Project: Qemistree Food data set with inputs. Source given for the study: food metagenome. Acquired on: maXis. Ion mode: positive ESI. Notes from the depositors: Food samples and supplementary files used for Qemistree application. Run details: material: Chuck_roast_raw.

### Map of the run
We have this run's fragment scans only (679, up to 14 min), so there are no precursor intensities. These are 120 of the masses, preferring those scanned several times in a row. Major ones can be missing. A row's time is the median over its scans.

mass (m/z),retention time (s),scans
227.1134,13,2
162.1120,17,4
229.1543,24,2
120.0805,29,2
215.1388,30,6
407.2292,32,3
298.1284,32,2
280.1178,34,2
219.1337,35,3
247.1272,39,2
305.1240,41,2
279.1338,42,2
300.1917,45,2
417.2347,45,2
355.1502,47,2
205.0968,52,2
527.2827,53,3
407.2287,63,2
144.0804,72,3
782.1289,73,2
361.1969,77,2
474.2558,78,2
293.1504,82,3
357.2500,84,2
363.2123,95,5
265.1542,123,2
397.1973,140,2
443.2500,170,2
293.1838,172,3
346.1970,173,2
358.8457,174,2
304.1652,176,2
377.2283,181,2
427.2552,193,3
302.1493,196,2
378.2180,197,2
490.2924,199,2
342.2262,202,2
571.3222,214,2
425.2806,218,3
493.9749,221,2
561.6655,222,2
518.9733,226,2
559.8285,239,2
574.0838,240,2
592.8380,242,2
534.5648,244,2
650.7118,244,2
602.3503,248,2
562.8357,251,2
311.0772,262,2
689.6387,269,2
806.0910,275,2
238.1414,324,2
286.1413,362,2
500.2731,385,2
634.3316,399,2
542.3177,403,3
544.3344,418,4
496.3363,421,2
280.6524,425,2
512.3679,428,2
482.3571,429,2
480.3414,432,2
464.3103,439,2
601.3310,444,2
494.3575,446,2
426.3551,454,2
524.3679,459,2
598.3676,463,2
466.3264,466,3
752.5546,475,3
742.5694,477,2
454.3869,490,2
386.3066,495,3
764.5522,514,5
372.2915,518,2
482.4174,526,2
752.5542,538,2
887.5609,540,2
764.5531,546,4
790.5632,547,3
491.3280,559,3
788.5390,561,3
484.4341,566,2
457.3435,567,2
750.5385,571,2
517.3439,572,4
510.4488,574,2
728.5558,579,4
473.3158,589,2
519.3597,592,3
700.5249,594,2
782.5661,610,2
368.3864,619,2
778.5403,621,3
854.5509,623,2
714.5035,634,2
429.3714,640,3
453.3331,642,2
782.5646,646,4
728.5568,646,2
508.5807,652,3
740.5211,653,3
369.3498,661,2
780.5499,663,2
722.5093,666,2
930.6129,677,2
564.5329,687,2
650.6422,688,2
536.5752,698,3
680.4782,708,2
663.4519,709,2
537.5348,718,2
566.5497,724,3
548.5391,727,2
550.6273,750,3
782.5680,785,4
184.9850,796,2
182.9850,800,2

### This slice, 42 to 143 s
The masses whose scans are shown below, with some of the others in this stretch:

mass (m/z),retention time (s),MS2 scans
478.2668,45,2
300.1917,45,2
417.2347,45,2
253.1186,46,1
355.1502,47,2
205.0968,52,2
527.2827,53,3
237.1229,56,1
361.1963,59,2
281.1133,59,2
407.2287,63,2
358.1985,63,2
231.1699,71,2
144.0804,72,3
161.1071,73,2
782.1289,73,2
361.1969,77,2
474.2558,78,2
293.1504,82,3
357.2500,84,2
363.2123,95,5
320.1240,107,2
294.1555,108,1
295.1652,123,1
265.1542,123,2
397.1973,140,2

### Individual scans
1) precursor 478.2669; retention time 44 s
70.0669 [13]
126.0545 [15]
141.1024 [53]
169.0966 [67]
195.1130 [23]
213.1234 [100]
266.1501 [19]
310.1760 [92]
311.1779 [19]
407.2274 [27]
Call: [M+H]+ of C23H35N5O6; probably CC(N)C(=O)N1CCCC1C(=O)N1CCCC1C(=O)N1CCCC1C(=O)N1CCCC1C(=O)O or a near isomer. Likely class: Polypeptides.
Assigned peaks: 126.0545 C6H8NO2+; 141.1024 C7H13N2O+; 169.0966 C8H13N2O2+; 195.1130 C10H15N2O2+; 213.1234 C10H17N2O3+; 407.2274 C20H31N4O5+ loss of C3H5NO

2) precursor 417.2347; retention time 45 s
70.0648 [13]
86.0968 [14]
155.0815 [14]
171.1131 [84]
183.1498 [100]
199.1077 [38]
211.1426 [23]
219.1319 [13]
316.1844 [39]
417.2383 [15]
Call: Ion C18H33N4O7+, likely [M+H]+ of C18H32N4O7; structure open. Likely class: Polypeptides.
Ranked candidates for C18H32N4O7 [M+H]+: CC(C)CC(NC(=O)C1CCCN1C(=O)C(N)C(C)O)C(=O)NC(CO)C(=O)O (in silico) 8%; CCC(C)C(NC(=O)C1CCCN1C(=O)C(N)C(C)O)C(=O)NC(CO)C(=O)O (in silico) 7%; something else 85%
Assigned peaks: 70.0648 C4H8N+; 86.0968 C5H12N+; 155.0815 C7H11N2O2+; 171.1131 C8H15N2O2+; 183.1498 C10H19N2O+; 199.1077 C9H15N2O3+; 211.1426 C11H19N2O2+; 219.1319 C9H19N2O4+; 316.1844 C14H26N3O5+

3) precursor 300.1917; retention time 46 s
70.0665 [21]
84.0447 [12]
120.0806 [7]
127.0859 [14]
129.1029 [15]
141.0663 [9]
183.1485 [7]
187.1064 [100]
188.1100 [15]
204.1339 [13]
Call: Ion C14H26N3O4+, likely [M+H]+ of C14H25N3O4; structure open.
Ranked candidates for C14H25N3O4 [M+H]+: Ile-Pro-Ala, CCC(C)C(N)C(=O)N1CCCC1C(=O)NC(C)C(=O)O 6%; Leu-Pro-Ala, CC(C)CC(N)C(=O)N1CCCC1C(=O)NC(C)C(=O)O 4%; something else 90%
Assigned peaks: 70.0665 C4H8N+; 84.0447 C4H6NO+; 120.0806 C8H10N+; 127.0859 C6H11N2O+; 129.1029 C6H13N2O+; 141.0663 C6H9N2O2+; 183.1485 C10H19N2O+; 187.1064 C8H15N2O3+; 204.1339 C8H18N3O3+ loss of C6H8O

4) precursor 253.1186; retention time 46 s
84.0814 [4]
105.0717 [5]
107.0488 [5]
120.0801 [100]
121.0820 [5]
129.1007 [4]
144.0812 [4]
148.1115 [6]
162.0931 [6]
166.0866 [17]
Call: Tentatively Ser-phe, NC(CO)C(=O)NC(Cc1ccccc1)C(=O)O or a related isomer (C12H16N2O4, [M+H]+).
Assigned peaks: 84.0814 C5H10N+; 107.0488 C7H7O+; 120.0801 C8H10N+; 129.1007 C6H13N2O+; 148.1115 C10H14N+; 166.0866 C9H12NO2+ loss of C3H5NO2

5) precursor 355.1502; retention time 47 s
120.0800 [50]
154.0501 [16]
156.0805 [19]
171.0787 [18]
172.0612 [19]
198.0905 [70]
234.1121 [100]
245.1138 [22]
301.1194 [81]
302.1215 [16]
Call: Ion C16H23N2O7+, likely [M+H]+ of C16H22N2O7; structure open.
Assigned peaks: 120.0800 C8H10N+; 154.0501 C7H8NO3+; 156.0805 C11H10N+; 171.0787 C12H11O+; 172.0612 C7H10NO4+; 198.0905 C13H12NO+; 234.1121 C13H16NO3+; 301.1194 C16H17N2O4+ loss of 3 H2O

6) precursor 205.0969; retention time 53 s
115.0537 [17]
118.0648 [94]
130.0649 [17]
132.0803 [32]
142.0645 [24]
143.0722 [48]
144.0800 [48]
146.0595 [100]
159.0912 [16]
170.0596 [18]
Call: Level 2: Tryptophan | C11H12N2O2 | [M+H]+ | c1ccc2c(CC(N)C(=O)O)c[nH]c2c1.
Assigned peaks: 115.0537 C9H7+ loss of C2H6N2O2; 118.0648 C8H8N+ from *c1c[nH]c2ccccc12; 130.0649 C9H8N+ indolylmethyl (quinolinium); 132.0803 C9H10N+ from *Cc1c[nH]c2ccccc12; 142.0645 C10H8N+ loss of CH5NO2; 144.0800 C10H10N+ loss of CH3NO2; 146.0595 C9H8NO+ loss of C2H5NO; 159.0912 C10H11N2+ tryptophan immonium; 170.0596 C11H8NO+ loss of H2O + NH3

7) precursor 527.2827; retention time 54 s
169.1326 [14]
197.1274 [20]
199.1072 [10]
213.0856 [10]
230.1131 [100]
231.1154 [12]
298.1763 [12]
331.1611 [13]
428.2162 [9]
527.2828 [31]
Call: Ion C23H39N6O8+, likely [M+H]+ of C23H38N6O8; structure open.
Ranked candidates for C23H38N6O8 [M+H]+: CC(C)C(N)C(=O)N1CCCC1C(=O)NC(C(=O)N1CCCC1C(=O)NC(CC(N)=O)C(=O)O)C(C)O (in silico) 20%; something else 80%
Assigned peaks: 169.1326 C9H17N2O+; 197.1274 C10H17N2O2+; 199.1072 C9H15N2O3+; 230.1131 C9H16N3O4+; 527.2828 C23H39N6O8+ (precursor)

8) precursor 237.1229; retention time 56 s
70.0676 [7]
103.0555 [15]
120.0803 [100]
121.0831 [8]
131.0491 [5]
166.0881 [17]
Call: Ion C12H17N2O3+, likely [M+H]+ of C12H16N2O3; structure open. Likely class: Carboxylic acids and derivatives.
Ranked candidates for C12H16N2O3 [M+H]+: 2-(ethylcarbamoylamino)-3-phenylpropanoic acid, CCNC(=O)NC(Cc1ccccc1)C(=O)O 14%; Ala-phe, CC(N)C(=O)NC(Cc1ccccc1)C(=O)O 11%; beta-Ala-Phe, NCCC(=O)NC(Cc1ccccc1)C(=O)O 5%; something else 70%
Assigned peaks: 103.0555 C8H7+; 120.0803 C8H10N+; 131.0491 C9H7O+

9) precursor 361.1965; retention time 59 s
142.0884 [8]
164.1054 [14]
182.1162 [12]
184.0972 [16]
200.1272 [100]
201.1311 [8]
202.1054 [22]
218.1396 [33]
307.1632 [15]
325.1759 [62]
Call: Tentative composition C16H29N2O7+.
Assigned peaks: 164.1054 C10H14NO+; 182.1162 C10H16NO2+; 184.0972 C9H14NO3+; 200.1272 C10H18NO3+; 202.1054 C9H16NO4+; 218.1396 C10H20NO4+; 307.1632 C16H23N2O4+ loss of 3 H2O; 325.1759 C16H25N2O5+ loss of 2 H2O

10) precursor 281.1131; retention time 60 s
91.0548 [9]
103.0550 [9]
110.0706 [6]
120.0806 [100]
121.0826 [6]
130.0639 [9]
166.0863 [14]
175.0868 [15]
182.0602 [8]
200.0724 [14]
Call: [M+H]+, C13H16N2O5, NC(CC(=O)O)C(=O)NC(Cc1ccccc1)C(=O)O, Asp-Phe [level 2].
Assigned peaks: 91.0548 C7H7+ benzyl/tropylium; 103.0550 C8H7+; 120.0806 C8H10N+ phenylalanine immonium; 130.0639 C9H8N+; 166.0863 C9H12NO2+ from *NC(Cc1ccccc1)C(=O)O; 175.0868 C10H11N2O+; 182.0602 C12H8NO+

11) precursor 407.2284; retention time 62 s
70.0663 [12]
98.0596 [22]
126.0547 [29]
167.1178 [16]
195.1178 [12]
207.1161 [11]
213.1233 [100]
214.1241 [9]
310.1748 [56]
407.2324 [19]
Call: Ion C20H31N4O5+, likely [M+H]+ of C20H30N4O5; structure open.
Ranked candidates for C20H30N4O5 [M+H]+: O=C(O)C1CCCN1C(=O)C1CCCN1C(=O)C1CCCN1C(=O)C1CCCN1 (in silico) 22%; O=C(OC(=O)C1CCCN1C(=O)C1CCCN1)C1CCCN1C(=O)C1CCCN1 4%; something else 74%
Assigned peaks: 70.0663 C4H8N+; 98.0596 C5H8NO+; 126.0547 C6H8NO2+; 167.1178 C9H15N2O+; 195.1178 C15H15+; 207.1161 C16H15+; 213.1233 C10H17N2O3+; 310.1748 C15H24N3O4+ loss of C5H7NO

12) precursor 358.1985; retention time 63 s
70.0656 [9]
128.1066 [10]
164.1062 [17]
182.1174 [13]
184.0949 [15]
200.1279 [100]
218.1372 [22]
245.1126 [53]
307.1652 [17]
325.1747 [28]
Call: Tentative composition C16H28N3O6+. This spectrum alone may not be enough to confirm it.
Assigned peaks: 70.0656 C4H8N+; 128.1066 C7H14NO+; 164.1062 C10H14NO+; 182.1174 C10H16NO2+; 184.0949 C9H14NO3+; 200.1279 C10H18NO3+; 218.1372 C10H20NO4+; 245.1126 C10H17N2O5+

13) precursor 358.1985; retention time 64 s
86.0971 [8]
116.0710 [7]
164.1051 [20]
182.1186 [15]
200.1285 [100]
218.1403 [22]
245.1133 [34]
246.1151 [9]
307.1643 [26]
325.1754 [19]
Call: Tentative composition C16H28N3O6+. This spectrum alone may not be enough to confirm it.
Assigned peaks: 86.0971 C5H12N+; 116.0710 C5H10NO2+; 164.1051 C10H14NO+; 182.1186 C10H16NO2+; 200.1285 C10H18NO3+; 245.1133 C10H17N2O5+

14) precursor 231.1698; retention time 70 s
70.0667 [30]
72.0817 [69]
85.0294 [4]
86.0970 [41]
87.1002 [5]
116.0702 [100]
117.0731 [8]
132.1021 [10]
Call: Ion C11H23N2O3+, likely [M+H]+ of C11H22N2O3; structure open.
Assigned peaks: 70.0667 C4H8N+; 72.0817 C4H10N+; 85.0294 C4H5O2+; 86.0970 C5H12N+; 116.0702 C5H10NO2+; 132.1021 C6H14NO2+ loss of C5H9NO

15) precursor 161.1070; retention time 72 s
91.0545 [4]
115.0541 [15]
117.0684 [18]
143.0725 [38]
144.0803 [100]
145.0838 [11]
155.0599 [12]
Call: [M+H]+ of C10H12N2, probably Tryptamine, NCCc1c[nH]c2ccccc12. Likely class: Indoles and derivatives.
Ranked candidates for C10H12N2 [M+H]+: Tryptamine, NCCc1c[nH]c2ccccc12 83%; something else 17%
Assigned peaks: 91.0545 C7H7+ loss of C3H6N2; 115.0541 C9H7+ loss of CH6N2; 117.0684 C9H9+ loss of CH4N2; 144.0803 C10H10N+ loss of NH3

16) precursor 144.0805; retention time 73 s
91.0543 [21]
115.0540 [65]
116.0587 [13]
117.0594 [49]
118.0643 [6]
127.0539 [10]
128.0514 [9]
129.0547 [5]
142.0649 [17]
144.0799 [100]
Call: Appears at about the same time as scan 15, and the two masses fit one molecule, C10H12N2, as [M+H]+ there and [M+H-NH3]+ here. The ion is then C10H10N+.
Assigned peaks: 91.0543 C7H7+ loss of C3H3N; 115.0540 C9H7+ loss of CH3N; 127.0539 C10H7+ loss of NH3; 144.0799 C10H10N+ (precursor)

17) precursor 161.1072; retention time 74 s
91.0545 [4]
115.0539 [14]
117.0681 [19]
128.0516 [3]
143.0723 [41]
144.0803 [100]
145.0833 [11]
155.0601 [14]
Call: [M+H]+ of C10H12N2, probably Tryptamine, NCCc1c[nH]c2ccccc12. Likely class: Indoles and derivatives.
Ranked candidates for C10H12N2 [M+H]+: Tryptamine, NCCc1c[nH]c2ccccc12 83%; something else 17%
Assigned peaks: 115.0539 C9H7+ loss of CH6N2; 117.0681 C9H9+ loss of CH4N2; 144.0803 C10H10N+ loss of NH3

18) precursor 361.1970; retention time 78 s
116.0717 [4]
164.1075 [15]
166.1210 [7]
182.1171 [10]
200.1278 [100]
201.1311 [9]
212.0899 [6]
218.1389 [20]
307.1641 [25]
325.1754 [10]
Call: The ion is C16H29N2O7+.
Assigned peaks: 116.0717 C5H10NO2+; 164.1075 C10H14NO+; 166.1210 C10H16NO+; 182.1171 C10H16NO2+; 200.1278 C10H18NO3+; 212.0899 C10H14NO4+; 218.1389 C10H20NO4+; 307.1641 C16H23N2O4+ loss of 3 H2O; 325.1754 C16H25N2O5+ loss of 2 H2O

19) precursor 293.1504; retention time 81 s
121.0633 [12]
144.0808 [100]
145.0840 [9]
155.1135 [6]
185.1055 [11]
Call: Ion C15H21N2O4+, likely [M+H]+ of C15H20N2O4; structure open.
Assigned peaks: 121.0633 C8H9O+; 144.0808 C10H10N+; 185.1055 C12H13N2+

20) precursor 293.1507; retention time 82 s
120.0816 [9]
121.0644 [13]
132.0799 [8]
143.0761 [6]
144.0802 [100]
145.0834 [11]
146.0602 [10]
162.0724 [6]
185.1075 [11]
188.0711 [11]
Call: Tentative composition C15H21N2O4+.
Ranked candidates for C15H20N2O4 [M+H]+: NCCc1cn(C2OC(CO)C(O)C2O)c2ccccc12 (in silico) 15%; something else 85%
Assigned peaks: 120.0816 C8H10N+; 121.0644 C8H9O+; 132.0799 C9H10N+; 144.0802 C10H10N+; 146.0602 C9H8NO+; 185.1075 C12H13N2+; 188.0711 C11H10NO2+

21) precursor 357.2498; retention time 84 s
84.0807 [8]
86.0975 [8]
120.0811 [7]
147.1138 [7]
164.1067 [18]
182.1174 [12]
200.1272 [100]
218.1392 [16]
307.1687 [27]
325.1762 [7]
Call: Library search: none. No confident formula. Fragments with one fitting formula: 86.0975 C5H12N+, 84.0807 C5H10N+.

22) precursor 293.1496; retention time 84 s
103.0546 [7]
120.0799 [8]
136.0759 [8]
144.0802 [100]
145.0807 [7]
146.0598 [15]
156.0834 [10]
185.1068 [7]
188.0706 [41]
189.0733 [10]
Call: Tentative composition C15H21N2O4+.
Ranked candidates for C15H20N2O4 [M+H]+: NCCc1cn(C2OC(CO)C(O)C2O)c2ccccc12 (in silico) 15%; something else 85%
Assigned peaks: 103.0546 C8H7+; 120.0799 C8H10N+; 136.0759 C8H10NO+; 144.0802 C10H10N+; 146.0598 C9H8NO+; 185.1068 C12H13N2+; 188.0706 C11H10NO2+

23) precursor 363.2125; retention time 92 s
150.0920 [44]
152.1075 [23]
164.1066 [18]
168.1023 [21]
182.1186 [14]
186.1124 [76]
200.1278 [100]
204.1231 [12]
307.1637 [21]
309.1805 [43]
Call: Ion C16H31N2O7+, likely [M+H]+ of C16H30N2O7; structure open.
Assigned peaks: 150.0920 C9H12NO+; 152.1075 C9H14NO+; 164.1066 C10H14NO+; 168.1023 C9H14NO2+; 182.1186 C10H16NO2+; 186.1124 C9H16NO3+; 200.1278 C10H18NO3+; 204.1231 C9H18NO4+; 309.1805 C16H25N2O4+ loss of 3 H2O

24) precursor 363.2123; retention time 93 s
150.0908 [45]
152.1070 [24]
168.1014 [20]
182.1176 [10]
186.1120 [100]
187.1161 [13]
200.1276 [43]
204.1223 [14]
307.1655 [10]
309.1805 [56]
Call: Ion C16H31N2O7+, likely [M+H]+ of C16H30N2O7; structure open.
Assigned peaks: 150.0908 C9H12NO+; 152.1070 C9H14NO+; 168.1014 C9H14NO2+; 182.1176 C10H16NO2+; 186.1120 C9H16NO3+; 200.1276 C10H18NO3+; 204.1223 C9H18NO4+; 309.1805 C16H25N2O4+ loss of 3 H2O

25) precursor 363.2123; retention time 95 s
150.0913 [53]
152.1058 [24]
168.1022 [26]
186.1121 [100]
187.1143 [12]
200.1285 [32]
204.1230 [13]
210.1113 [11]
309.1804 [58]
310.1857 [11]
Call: Ion C16H31N2O7+, likely [M+H]+ of C16H30N2O7; structure open.
Assigned peaks: 150.0913 C9H12NO+; 152.1058 C9H14NO+; 168.1022 C9H14NO2+; 186.1121 C9H16NO3+; 200.1285 C10H18NO3+; 204.1230 C9H18NO4+; 309.1804 C16H25N2O4+ loss of 3 H2O

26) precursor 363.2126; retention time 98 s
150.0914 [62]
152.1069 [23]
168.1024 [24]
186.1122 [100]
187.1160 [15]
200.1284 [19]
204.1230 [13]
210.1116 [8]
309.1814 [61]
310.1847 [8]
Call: Ion C16H31N2O7+, likely [M+H]+ of C16H30N2O7; structure open.
Assigned peaks: 150.0914 C9H12NO+; 152.1069 C9H14NO+; 168.1024 C9H14NO2+; 186.1122 C9H16NO3+; 200.1284 C10H18NO3+; 204.1230 C9H18NO4+; 309.1814 C16H25N2O4+ loss of 3 H2O

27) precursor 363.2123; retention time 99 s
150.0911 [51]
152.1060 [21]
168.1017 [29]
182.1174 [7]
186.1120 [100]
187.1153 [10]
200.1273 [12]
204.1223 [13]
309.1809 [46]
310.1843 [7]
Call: Ion C16H31N2O7+, likely [M+H]+ of C16H30N2O7; structure open.
Assigned peaks: 150.0911 C9H12NO+; 152.1060 C9H14NO+; 168.1017 C9H14NO2+; 182.1174 C10H16NO2+; 186.1120 C9H16NO3+; 200.1273 C10H18NO3+; 204.1223 C9H18NO4+; 309.1809 C16H25N2O4+ loss of 3 H2O

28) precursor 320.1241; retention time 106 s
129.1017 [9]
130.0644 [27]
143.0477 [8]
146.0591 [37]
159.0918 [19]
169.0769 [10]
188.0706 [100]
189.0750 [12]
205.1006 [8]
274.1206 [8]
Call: Tentatively aspartyltryptophan, NC(CC(=O)O)C(=O)NC(Cc1c[nH]c2ccccc12)C(=O)O or a related isomer (C15H17N3O5, [M+H]+). Likely class: Carboxylic acids and derivatives.
Assigned peaks: 129.1017 C6H13N2O+; 130.0644 C9H8N+; 143.0477 C10H7O+; 146.0591 C9H8NO+; 159.0918 C10H11N2+; 169.0769 C11H9N2+; 188.0706 C11H10NO2+; 274.1206 C14H16N3O3+ loss of CH2O2

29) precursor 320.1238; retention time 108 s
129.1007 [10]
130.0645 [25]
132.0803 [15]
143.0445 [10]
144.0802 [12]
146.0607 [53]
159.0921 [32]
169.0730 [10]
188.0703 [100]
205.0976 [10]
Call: Tentatively aspartyltryptophan, NC(CC(=O)O)C(=O)NC(Cc1c[nH]c2ccccc12)C(=O)O or a related isomer (C15H17N3O5, [M+H]+).
Assigned peaks: 129.1007 C6H13N2O+; 130.0645 C9H8N+; 132.0803 C9H10N+; 143.0445 C5H7N2O3+; 144.0802 C10H10N+; 146.0607 C9H8NO+; 159.0921 C10H11N2+; 188.0703 C11H10NO2+; 205.0976 C11H13N2O2+

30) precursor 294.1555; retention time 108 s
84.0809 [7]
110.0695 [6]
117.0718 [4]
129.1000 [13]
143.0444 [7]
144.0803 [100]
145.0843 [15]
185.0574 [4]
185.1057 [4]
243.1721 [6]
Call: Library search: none. No confident formula. Fragments with one fitting formula: 84.0809 C5H10N+.

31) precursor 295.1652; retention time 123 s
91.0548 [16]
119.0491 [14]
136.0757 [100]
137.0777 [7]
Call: H-Tyr-Leu-OH, CC(C)CC(NC(=O)C(N)Cc1ccc(O)cc1)C(=O)O or a close isomer (C15H22N2O4, [M+H]+). Likely class: Carboxylic acids and derivatives.
Ranked candidates for C15H22N2O4 [M+H]+: H-Tyr-Leu-OH, CC(C)CC(NC(=O)C(N)Cc1ccc(O)cc1)C(=O)O 41%; H-Tyr-Ile-OH, CCC(C)C(NC(=O)C(N)Cc1ccc(O)cc1)C(=O)O 9%; something else 50%
Assigned peaks: 91.0548 C7H7+; 119.0491 C8H7O+; 136.0757 C8H10NO+

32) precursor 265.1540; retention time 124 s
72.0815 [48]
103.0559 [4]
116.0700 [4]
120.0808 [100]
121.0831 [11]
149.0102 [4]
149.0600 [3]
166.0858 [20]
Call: The ion is C14H21N2O3+.
Assigned peaks: 72.0815 C4H10N+; 116.0700 C5H10NO2+; 120.0808 C8H10N+; 166.0858 C9H12NO2+ loss of C5H9NO

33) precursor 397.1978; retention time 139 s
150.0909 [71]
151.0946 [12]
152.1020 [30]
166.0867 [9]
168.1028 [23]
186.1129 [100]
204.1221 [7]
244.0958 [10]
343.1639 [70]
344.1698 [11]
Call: Ion C19H29N2O7+, likely [M+H]+ of C19H28N2O7; structure open. Likely class: Carboxylic acids and derivatives.
Assigned peaks: 150.0909 C9H12NO+; 166.0867 C9H12NO2+; 168.1028 C9H14NO2+; 186.1129 C9H16NO3+; 204.1221 C9H18NO4+; 343.1639 C19H23N2O4+ loss of 3 H2O

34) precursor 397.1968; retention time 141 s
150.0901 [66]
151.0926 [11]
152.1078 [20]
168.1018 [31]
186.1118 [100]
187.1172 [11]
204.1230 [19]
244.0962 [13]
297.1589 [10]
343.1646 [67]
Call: Ion C19H29N2O7+, likely [M+H]+ of C19H28N2O7; structure open.
Assigned peaks: 150.0901 C9H12NO+; 152.1078 C9H14NO+; 168.1018 C9H14NO2+; 186.1118 C9H16NO3+; 204.1230 C9H18NO4+; 297.1589 C18H21N2O2+; 343.1646 C19H23N2O4+ loss of 3 H2O

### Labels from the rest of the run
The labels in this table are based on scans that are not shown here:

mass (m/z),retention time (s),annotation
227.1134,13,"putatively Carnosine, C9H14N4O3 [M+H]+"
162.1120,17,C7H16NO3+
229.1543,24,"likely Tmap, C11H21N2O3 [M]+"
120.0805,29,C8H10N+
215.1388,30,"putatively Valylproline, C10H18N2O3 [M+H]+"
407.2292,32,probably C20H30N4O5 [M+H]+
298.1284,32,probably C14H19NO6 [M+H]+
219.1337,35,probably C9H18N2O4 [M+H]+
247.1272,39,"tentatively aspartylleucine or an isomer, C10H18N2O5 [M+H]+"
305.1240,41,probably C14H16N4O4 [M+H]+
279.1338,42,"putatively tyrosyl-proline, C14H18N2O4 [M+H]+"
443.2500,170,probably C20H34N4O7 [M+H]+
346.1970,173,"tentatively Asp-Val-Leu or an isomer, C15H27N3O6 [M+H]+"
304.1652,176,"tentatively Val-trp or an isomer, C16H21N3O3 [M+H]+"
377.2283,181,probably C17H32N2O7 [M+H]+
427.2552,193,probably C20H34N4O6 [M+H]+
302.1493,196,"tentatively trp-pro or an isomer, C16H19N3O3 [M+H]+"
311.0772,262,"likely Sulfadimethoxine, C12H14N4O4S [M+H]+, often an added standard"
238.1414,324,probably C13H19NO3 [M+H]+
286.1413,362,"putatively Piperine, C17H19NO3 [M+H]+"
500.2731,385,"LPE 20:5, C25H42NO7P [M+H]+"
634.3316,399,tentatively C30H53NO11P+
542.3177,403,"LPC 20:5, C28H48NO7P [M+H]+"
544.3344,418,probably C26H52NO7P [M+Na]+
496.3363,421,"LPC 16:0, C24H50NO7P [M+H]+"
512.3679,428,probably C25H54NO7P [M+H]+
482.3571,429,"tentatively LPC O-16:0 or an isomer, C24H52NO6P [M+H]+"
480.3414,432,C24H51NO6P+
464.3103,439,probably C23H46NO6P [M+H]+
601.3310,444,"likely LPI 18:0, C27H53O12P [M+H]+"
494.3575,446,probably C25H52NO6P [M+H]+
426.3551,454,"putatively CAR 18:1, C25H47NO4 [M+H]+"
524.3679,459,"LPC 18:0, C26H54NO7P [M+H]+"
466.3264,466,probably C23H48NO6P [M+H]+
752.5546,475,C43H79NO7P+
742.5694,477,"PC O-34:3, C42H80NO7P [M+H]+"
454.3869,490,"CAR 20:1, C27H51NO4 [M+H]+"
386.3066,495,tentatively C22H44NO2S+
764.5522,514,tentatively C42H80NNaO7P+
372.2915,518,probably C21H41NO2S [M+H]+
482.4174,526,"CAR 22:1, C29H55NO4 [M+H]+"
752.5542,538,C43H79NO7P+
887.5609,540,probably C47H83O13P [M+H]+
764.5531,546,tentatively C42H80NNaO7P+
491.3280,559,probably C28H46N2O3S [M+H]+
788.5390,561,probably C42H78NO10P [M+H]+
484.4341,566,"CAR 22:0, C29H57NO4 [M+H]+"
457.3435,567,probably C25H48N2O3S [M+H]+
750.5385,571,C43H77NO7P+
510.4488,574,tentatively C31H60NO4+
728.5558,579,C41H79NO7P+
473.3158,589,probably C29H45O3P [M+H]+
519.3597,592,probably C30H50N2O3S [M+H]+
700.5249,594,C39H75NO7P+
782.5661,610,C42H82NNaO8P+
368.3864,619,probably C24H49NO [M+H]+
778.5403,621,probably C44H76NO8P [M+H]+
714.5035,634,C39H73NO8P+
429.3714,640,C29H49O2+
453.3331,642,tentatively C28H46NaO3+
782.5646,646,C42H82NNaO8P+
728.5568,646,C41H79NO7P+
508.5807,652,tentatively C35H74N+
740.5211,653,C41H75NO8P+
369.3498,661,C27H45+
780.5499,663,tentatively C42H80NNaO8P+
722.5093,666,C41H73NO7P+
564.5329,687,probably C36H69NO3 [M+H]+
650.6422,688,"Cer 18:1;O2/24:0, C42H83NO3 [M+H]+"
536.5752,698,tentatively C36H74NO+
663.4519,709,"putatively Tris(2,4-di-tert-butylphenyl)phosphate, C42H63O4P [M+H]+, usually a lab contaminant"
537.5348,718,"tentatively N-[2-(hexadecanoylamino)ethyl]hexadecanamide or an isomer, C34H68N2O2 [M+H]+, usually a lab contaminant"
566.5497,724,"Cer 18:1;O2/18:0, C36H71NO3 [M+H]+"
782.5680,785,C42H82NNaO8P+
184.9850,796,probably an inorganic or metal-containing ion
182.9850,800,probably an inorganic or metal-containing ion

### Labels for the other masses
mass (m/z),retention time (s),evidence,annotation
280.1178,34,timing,probably [M+H-H2O]+ of the molecule that gives 298.1284 (C14H19NO6)
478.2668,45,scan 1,"likely CC(N)C(=O)N1CCCC1C(=O)N1CCCC1C(=O)N1CCCC1C(=O)N1CCCC1C(=O)O or an isomer, C23H35N5O6 [M+H]+"
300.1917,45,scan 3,probably C14H25N3O4 [M+H]+
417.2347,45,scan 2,probably C18H32N4O7 [M+H]+
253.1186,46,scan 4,"tentatively Ser-phe or an isomer, C12H16N2O4 [M+H]+"
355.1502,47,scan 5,probably C16H22N2O7 [M+H]+
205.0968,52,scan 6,"putatively Tryptophan, C11H12N2O2 [M+H]+"
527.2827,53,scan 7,probably C23H38N6O8 [M+H]+
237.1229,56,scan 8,probably C12H16N2O3 [M+H]+
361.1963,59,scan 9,tentatively C16H29N2O7+
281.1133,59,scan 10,"putatively Asp-Phe, C13H16N2O5 [M+H]+"
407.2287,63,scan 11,probably C20H30N4O5 [M+H]+
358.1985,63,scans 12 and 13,tentatively C16H28N3O6+
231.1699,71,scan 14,probably C11H22N2O3 [M+H]+
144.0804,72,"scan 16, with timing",probably [M+H-NH3]+ of the molecule that gives 161.1071 (likely Tryptamine)
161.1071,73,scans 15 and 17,"likely Tryptamine, C10H12N2 [M+H]+"
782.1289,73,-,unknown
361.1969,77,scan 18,C16H29N2O7+
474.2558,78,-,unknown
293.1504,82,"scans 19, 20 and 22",probably C15H20N2O4 [M+H]+
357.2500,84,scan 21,unknown
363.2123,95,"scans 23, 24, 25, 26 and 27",probably C16H30N2O7 [M+H]+
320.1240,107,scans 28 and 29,"tentatively aspartyltryptophan or an isomer, C15H17N3O5 [M+H]+"
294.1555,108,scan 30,unknown
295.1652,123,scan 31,"H-Tyr-Leu-OH or an isomer, C15H22N2O4 [M+H]+"
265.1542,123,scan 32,C14H21N2O3+
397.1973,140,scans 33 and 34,probably C19H28N2O7 [M+H]+
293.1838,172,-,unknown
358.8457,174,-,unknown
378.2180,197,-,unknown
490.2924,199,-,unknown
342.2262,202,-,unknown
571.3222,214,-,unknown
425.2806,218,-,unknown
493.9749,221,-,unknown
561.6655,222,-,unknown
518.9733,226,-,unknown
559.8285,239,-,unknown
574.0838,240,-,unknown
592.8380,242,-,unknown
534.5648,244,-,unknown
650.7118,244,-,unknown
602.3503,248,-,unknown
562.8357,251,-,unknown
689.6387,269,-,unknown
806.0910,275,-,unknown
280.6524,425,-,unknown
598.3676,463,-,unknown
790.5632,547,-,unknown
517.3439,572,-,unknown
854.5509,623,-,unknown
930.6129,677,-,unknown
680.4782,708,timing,"probably [M+NH4]+ of the molecule that gives 663.4519 (putatively Tris(2,4-di-tert-butylphenyl)phosphate), usually a lab contaminant"
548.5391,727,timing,probably [M+H-H2O]+ of the molecule that gives 566.5497 (Cer 18:1;O2/18:0)
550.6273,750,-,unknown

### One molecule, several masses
- At 32 s, 2 masses probably come from one molecule, C14H19NO6: 298.1284 [M+H]+ and 280.1178 [M+H-H2O]+.
- At 73 s, 2 masses probably come from one molecule, likely Tryptamine (C10H12N2): 161.1071 [M+H]+ and 144.0804 [M+H-NH3]+.
- At 709 s, 2 masses probably come from one molecule, putatively Tris(2,4-di-tert-butylphenyl)phosphate (C42H63O4P), usually a lab contaminant: 663.4519 [M+H]+ and 680.4782 [M+NH4]+.
- At 724 s, 2 masses probably come from one molecule, Cer 18:1;O2/18:0 (C36H71NO3): 566.5497 [M+H]+ and 548.5391 [M+H-H2O]+.